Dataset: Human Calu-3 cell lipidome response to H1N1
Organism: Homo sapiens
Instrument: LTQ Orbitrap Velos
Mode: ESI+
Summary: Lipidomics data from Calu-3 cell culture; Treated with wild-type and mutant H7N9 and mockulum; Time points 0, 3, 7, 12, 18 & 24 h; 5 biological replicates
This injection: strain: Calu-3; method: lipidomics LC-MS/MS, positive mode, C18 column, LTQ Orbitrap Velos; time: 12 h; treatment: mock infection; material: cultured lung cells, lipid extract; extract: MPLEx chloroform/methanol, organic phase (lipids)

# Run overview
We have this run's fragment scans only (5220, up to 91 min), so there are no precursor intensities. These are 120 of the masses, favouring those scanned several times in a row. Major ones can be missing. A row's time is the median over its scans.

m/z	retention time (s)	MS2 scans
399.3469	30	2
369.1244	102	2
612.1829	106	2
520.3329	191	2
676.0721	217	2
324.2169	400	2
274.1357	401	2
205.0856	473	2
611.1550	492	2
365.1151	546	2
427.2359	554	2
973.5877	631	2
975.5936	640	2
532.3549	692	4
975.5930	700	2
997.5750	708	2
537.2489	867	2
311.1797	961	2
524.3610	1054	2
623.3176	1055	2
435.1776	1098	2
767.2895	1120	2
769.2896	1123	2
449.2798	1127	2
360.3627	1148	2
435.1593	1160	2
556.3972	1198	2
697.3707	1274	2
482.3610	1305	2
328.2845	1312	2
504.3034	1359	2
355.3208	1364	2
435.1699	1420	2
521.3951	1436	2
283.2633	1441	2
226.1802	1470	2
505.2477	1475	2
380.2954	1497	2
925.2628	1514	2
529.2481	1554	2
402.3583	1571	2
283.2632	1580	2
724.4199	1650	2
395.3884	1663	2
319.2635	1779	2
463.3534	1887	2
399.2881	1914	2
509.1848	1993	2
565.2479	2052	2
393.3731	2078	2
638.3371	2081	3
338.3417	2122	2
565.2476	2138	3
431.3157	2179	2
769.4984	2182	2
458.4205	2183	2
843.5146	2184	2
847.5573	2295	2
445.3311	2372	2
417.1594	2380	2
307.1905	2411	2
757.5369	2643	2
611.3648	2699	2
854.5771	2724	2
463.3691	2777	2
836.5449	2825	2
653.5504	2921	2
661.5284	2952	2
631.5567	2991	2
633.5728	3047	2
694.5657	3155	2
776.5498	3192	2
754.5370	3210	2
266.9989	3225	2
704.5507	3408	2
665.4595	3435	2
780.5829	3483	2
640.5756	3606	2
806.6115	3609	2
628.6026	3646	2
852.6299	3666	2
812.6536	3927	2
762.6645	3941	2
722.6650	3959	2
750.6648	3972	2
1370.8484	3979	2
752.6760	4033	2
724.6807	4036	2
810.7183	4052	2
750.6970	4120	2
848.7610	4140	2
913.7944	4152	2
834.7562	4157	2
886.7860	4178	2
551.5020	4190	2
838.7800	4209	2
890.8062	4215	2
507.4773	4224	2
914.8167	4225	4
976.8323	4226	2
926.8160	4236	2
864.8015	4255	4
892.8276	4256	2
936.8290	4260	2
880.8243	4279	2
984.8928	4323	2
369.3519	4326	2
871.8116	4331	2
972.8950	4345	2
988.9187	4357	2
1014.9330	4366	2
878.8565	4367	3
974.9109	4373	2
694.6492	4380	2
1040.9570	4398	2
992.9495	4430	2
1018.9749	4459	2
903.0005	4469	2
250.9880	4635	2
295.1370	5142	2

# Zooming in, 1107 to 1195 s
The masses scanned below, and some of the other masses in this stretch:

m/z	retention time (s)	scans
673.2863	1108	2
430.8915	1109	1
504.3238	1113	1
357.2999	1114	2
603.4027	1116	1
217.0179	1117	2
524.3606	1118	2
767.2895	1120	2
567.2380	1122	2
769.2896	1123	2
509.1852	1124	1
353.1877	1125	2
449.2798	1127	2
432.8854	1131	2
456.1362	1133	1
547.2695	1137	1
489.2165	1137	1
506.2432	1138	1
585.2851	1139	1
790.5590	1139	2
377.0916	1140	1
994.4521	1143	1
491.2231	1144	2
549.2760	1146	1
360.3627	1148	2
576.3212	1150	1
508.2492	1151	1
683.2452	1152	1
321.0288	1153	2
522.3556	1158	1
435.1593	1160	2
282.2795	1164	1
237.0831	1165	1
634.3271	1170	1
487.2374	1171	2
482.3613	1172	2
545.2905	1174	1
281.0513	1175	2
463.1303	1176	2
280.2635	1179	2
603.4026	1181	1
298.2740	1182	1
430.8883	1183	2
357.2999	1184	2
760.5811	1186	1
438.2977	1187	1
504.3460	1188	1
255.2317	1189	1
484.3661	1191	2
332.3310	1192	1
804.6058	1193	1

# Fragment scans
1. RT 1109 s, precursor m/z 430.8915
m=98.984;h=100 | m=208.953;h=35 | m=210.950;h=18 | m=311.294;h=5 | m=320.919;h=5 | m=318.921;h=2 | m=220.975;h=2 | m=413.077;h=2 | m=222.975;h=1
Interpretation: Likely inorganic or metal-containing ion. Confidence 0.80.

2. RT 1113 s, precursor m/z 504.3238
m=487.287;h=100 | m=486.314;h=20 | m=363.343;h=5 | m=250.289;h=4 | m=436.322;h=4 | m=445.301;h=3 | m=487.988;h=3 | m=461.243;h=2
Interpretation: Tentative composition C29H47NO4P+. Another ion of the same compound would help confirm this.

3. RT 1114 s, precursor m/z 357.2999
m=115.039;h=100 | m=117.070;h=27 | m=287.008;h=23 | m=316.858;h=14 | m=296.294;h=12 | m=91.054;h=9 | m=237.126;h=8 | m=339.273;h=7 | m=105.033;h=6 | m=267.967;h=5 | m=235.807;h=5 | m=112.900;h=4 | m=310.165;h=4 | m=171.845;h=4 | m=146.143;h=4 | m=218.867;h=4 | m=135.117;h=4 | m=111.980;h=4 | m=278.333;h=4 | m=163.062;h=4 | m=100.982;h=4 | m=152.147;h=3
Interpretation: Tentative composition C21H41O4+. Confidence 0.74.
Annotated peaks:
  91.054 C7H7+
  105.033 C7H5O+
  115.039 C5H7O3+
  117.070 C9H9+

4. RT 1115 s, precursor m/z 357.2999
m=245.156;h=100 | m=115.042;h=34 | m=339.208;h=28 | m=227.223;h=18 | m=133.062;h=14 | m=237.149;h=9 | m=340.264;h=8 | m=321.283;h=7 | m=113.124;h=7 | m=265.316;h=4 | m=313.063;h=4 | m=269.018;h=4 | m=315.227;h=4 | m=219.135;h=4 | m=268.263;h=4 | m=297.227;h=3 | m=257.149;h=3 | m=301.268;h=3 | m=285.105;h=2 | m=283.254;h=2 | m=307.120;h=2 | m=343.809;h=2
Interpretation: Tentative composition C21H41O4+. This scan alone may not settle the call. Some main peaks are unassigned, so the spectrum may be mixed.

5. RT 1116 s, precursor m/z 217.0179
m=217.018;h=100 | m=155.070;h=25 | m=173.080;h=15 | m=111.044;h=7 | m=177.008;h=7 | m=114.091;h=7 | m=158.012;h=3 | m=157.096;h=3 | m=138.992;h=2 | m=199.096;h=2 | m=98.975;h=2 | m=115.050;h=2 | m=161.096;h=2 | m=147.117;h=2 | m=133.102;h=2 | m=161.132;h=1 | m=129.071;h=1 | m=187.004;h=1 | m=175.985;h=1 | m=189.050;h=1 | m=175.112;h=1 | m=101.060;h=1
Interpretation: Low-mass fragments fit 111.044 C6H7O2+.

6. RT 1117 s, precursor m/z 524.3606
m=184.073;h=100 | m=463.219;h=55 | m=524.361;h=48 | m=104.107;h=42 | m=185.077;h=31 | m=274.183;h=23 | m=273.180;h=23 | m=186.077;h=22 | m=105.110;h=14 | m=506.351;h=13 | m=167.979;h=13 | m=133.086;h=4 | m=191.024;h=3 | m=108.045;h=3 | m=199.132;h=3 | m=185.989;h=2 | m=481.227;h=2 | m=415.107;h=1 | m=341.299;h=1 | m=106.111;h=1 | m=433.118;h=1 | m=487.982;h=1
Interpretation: Precursor loses H2O to 506.351. Low-mass fragments fit 104.107 C5H14NO+. Often a marker: 104.107 (choline); isomers are possible.

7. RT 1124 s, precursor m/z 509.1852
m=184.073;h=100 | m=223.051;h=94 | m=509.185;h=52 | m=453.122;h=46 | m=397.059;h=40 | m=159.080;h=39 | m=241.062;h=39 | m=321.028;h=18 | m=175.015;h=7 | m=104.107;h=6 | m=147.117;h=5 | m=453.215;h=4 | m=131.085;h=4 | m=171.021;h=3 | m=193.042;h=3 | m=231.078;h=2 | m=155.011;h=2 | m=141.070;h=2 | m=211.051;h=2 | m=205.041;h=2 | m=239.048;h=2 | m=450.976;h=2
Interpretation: Precursor loses C4H8 to 453.122. Low-mass fragments fit 147.117 C11H15+, 104.107 C5H14NO+.

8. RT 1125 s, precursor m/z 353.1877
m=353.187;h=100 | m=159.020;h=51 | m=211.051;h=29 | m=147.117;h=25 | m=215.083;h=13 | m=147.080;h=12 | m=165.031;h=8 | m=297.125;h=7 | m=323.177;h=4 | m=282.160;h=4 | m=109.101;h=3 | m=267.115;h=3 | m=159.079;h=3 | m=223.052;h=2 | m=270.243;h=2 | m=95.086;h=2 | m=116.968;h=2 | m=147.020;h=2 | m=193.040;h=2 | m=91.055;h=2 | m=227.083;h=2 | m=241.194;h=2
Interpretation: Tentative composition C19H30O4P+. Confidence 0.52.
Annotated peaks:
  95.086 C7H11+
  109.101 C8H13+
  147.080 C10H11O+
  147.117 C11H15+
  159.020 C6H8O3P+
  159.079 C11H11O+
  165.031 C5H10O4P+
  211.051 C10H12O3P+
  215.083 C10H16O3P+
  223.052 C11H12O3P+
  267.115 C14H20O3P+ loss of C5H10O
  297.125 C15H22O4P+ loss of C4H8
  323.177 C18H28O3P+ loss of CH2O
  353.187 precursor
Candidates for C19H29O4P [M+H]+, with the chance of each:
  0.17 CC(C)(C)c1ccc(OP2OCC3(COC3)CO2)c(C(C)(C)C)c1 (in silico)
  0.83 not listed

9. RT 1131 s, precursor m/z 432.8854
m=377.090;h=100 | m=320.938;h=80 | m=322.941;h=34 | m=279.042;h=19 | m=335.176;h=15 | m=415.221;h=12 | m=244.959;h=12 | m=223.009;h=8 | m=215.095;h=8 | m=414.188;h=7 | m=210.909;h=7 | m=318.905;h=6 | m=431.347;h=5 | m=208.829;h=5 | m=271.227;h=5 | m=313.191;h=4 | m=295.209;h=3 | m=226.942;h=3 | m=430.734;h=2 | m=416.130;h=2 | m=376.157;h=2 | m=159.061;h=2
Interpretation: Likely inorganic or metal-containing ion. This scan alone may not settle the call. Confidence 0.78.

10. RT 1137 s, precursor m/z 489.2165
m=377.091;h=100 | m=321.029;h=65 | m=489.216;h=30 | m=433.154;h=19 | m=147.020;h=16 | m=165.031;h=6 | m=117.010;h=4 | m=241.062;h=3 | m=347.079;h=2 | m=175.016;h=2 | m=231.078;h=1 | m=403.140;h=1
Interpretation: Tentative formulas, best first: C23H39O7P2+ 0.38; C28H35NaO4P+ 0.09. Precursor loses C4H8 to 433.154.

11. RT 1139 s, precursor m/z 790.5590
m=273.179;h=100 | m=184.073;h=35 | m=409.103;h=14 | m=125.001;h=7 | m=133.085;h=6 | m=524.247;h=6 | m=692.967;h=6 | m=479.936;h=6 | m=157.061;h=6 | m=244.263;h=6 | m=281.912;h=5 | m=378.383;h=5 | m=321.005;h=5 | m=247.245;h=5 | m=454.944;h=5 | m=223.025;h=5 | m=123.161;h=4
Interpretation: Tentative composition C42H81NO10P+. Some main peaks are unassigned, so the spectrum may be mixed.

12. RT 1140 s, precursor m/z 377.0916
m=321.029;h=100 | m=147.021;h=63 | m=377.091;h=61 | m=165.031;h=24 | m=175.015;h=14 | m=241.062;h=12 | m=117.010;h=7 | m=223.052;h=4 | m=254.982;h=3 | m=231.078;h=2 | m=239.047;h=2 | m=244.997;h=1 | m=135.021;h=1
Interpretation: Likely calcium adduct ion: CaC17H21O7+. Confidence 0.78.

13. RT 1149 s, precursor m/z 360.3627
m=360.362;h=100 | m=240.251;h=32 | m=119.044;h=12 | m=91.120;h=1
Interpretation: Tentative composition C25H46N+.

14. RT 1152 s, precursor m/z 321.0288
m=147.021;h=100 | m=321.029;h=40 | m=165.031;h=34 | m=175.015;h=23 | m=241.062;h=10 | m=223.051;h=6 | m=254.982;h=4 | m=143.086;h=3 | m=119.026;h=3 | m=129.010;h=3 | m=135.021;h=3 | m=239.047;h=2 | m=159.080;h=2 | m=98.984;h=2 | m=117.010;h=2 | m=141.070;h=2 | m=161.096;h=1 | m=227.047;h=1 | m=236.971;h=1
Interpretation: Likely metal adduct ion. Confidence 0.52.

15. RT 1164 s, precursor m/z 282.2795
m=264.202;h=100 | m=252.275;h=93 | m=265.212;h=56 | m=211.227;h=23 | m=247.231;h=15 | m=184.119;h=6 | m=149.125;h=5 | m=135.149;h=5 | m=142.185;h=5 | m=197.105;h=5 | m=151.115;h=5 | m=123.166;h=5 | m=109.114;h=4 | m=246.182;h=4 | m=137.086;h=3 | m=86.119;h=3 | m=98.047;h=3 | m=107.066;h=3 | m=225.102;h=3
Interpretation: Tentative composition C18H36NO+.

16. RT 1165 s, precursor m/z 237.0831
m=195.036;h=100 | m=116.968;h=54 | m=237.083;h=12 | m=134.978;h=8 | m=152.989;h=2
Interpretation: Likely inorganic or metal-containing ion. Confidence 0.93.

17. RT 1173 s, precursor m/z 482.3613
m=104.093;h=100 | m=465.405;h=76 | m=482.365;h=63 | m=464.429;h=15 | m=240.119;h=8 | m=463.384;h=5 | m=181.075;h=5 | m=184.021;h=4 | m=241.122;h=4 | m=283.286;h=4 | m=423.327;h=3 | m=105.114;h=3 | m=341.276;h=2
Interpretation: Ion formula C24H53NO6P+; adduct and structure open. This scan alone may not settle the call.

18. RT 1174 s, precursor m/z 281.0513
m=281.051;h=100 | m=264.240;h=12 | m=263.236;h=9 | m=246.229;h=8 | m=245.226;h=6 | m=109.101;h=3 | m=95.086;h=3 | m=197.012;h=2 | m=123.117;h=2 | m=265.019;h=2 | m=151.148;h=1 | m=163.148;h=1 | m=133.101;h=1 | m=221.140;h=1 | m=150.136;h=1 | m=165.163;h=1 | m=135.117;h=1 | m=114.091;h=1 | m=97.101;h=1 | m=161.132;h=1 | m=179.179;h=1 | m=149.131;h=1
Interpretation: No annotation.

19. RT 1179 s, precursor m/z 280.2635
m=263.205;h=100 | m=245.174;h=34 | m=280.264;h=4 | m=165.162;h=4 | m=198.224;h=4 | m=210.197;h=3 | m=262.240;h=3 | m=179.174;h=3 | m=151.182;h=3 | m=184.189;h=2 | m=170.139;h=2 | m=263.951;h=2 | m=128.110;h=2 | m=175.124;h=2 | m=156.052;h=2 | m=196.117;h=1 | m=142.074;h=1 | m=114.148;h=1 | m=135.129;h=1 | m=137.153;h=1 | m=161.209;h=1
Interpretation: Ion formula C18H34NO+; adduct and structure open. This scan alone may not settle the call. Some main peaks are unassigned, so the spectrum may be mixed.

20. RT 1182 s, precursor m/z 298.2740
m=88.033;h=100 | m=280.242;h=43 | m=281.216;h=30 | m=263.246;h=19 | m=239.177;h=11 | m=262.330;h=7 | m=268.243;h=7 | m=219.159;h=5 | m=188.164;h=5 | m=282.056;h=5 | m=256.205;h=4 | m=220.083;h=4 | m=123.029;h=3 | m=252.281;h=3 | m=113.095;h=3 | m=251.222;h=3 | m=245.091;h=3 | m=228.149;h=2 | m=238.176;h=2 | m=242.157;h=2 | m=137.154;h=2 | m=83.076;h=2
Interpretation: Tentative composition C18H36NO2+.

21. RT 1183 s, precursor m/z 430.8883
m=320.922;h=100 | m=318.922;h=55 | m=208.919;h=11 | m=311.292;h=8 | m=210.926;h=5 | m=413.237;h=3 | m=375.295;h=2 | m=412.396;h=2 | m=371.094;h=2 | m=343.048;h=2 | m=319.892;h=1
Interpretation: Likely inorganic or metal-containing ion. This scan alone may not settle the call. Confidence 0.78.

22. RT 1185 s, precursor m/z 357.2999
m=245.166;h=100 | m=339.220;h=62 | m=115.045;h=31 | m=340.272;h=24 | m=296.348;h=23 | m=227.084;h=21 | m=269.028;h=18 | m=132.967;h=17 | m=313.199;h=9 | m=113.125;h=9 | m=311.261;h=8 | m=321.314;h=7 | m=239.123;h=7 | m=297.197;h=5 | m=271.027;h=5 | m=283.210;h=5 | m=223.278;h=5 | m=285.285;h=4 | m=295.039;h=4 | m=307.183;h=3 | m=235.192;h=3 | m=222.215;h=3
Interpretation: Tentative composition C21H41O4+. This scan alone may not settle the call. Some main peaks are unassigned, so the spectrum may be mixed.

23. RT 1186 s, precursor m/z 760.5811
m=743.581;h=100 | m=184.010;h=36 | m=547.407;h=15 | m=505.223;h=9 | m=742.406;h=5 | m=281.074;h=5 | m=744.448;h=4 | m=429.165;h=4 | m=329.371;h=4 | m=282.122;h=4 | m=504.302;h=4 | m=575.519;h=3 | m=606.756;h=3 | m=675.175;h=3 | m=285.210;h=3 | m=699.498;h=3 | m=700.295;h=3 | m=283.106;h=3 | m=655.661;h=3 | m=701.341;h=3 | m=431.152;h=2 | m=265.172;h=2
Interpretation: Tentative composition C48H78N3O2S+. Confidence 0.56.
Annotated peaks:
  281.074 C16H13N2OS+
  547.407 C36H55N2S+
  743.581 C48H77N3OS+•

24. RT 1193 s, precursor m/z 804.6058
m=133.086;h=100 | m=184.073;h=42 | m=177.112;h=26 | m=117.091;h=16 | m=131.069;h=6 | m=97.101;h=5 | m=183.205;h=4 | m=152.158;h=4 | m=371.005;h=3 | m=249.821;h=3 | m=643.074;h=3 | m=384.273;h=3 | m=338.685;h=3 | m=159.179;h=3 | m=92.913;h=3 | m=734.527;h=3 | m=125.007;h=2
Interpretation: Low-mass fragments fit 133.086 C6H13O3+, 117.091 C6H13O2+. Often a marker: 133.086 (polyethylene glycol unit); isomers are possible.

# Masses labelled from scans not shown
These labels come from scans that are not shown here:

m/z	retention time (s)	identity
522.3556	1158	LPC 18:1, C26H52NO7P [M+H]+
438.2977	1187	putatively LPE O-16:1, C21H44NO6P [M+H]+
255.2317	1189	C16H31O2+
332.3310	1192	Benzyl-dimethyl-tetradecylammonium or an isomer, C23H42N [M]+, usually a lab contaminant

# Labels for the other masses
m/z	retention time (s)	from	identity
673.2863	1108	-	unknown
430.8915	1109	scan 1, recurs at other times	probably an inorganic or metal-containing ion (perhaps background, or a peak's tail)
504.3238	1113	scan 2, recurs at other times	tentatively C29H47NO4P+ (perhaps background, or a peak's tail)
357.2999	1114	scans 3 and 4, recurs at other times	tentatively C21H41O4+ (perhaps background, or a peak's tail)
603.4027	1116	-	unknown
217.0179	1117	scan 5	unknown
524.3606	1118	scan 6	unknown
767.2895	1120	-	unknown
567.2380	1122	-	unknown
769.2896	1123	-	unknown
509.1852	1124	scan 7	unknown
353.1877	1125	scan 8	tentatively C19H30O4P+
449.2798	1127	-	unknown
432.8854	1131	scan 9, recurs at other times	probably an inorganic or metal-containing ion (perhaps background, or a peak's tail)
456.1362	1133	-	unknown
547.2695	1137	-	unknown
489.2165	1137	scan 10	unknown
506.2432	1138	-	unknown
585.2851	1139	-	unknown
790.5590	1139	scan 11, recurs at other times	tentatively C42H81NO10P+ (the spectrum may be mixed) (perhaps background, or a peak's tail)
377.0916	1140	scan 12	probably a calcium adduct ion
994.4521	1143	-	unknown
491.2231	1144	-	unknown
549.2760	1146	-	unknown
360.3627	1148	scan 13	tentatively C25H46N+
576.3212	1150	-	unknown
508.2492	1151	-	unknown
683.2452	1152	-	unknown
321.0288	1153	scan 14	probably a metal adduct ion
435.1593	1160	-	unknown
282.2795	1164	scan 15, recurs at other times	tentatively C18H36NO+ (perhaps background, or a peak's tail)
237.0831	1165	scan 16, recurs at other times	probably an inorganic or metal-containing ion (perhaps background, or a peak's tail)
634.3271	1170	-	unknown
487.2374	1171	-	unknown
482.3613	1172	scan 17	probably C24H53NO6P+
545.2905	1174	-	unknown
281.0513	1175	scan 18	unknown
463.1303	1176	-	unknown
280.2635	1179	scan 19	probably C18H34NO+ (the spectrum may be mixed)
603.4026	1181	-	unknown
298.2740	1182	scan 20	tentatively C18H36NO2+
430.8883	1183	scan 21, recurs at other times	probably an inorganic or metal-containing ion (perhaps background, or a peak's tail)
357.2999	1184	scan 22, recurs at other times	tentatively C21H41O4+ (the spectrum may be mixed) (perhaps background, or a peak's tail)
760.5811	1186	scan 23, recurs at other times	tentatively C48H78N3O2S+ (perhaps background, or a peak's tail)
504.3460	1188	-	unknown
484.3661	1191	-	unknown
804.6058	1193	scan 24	unknown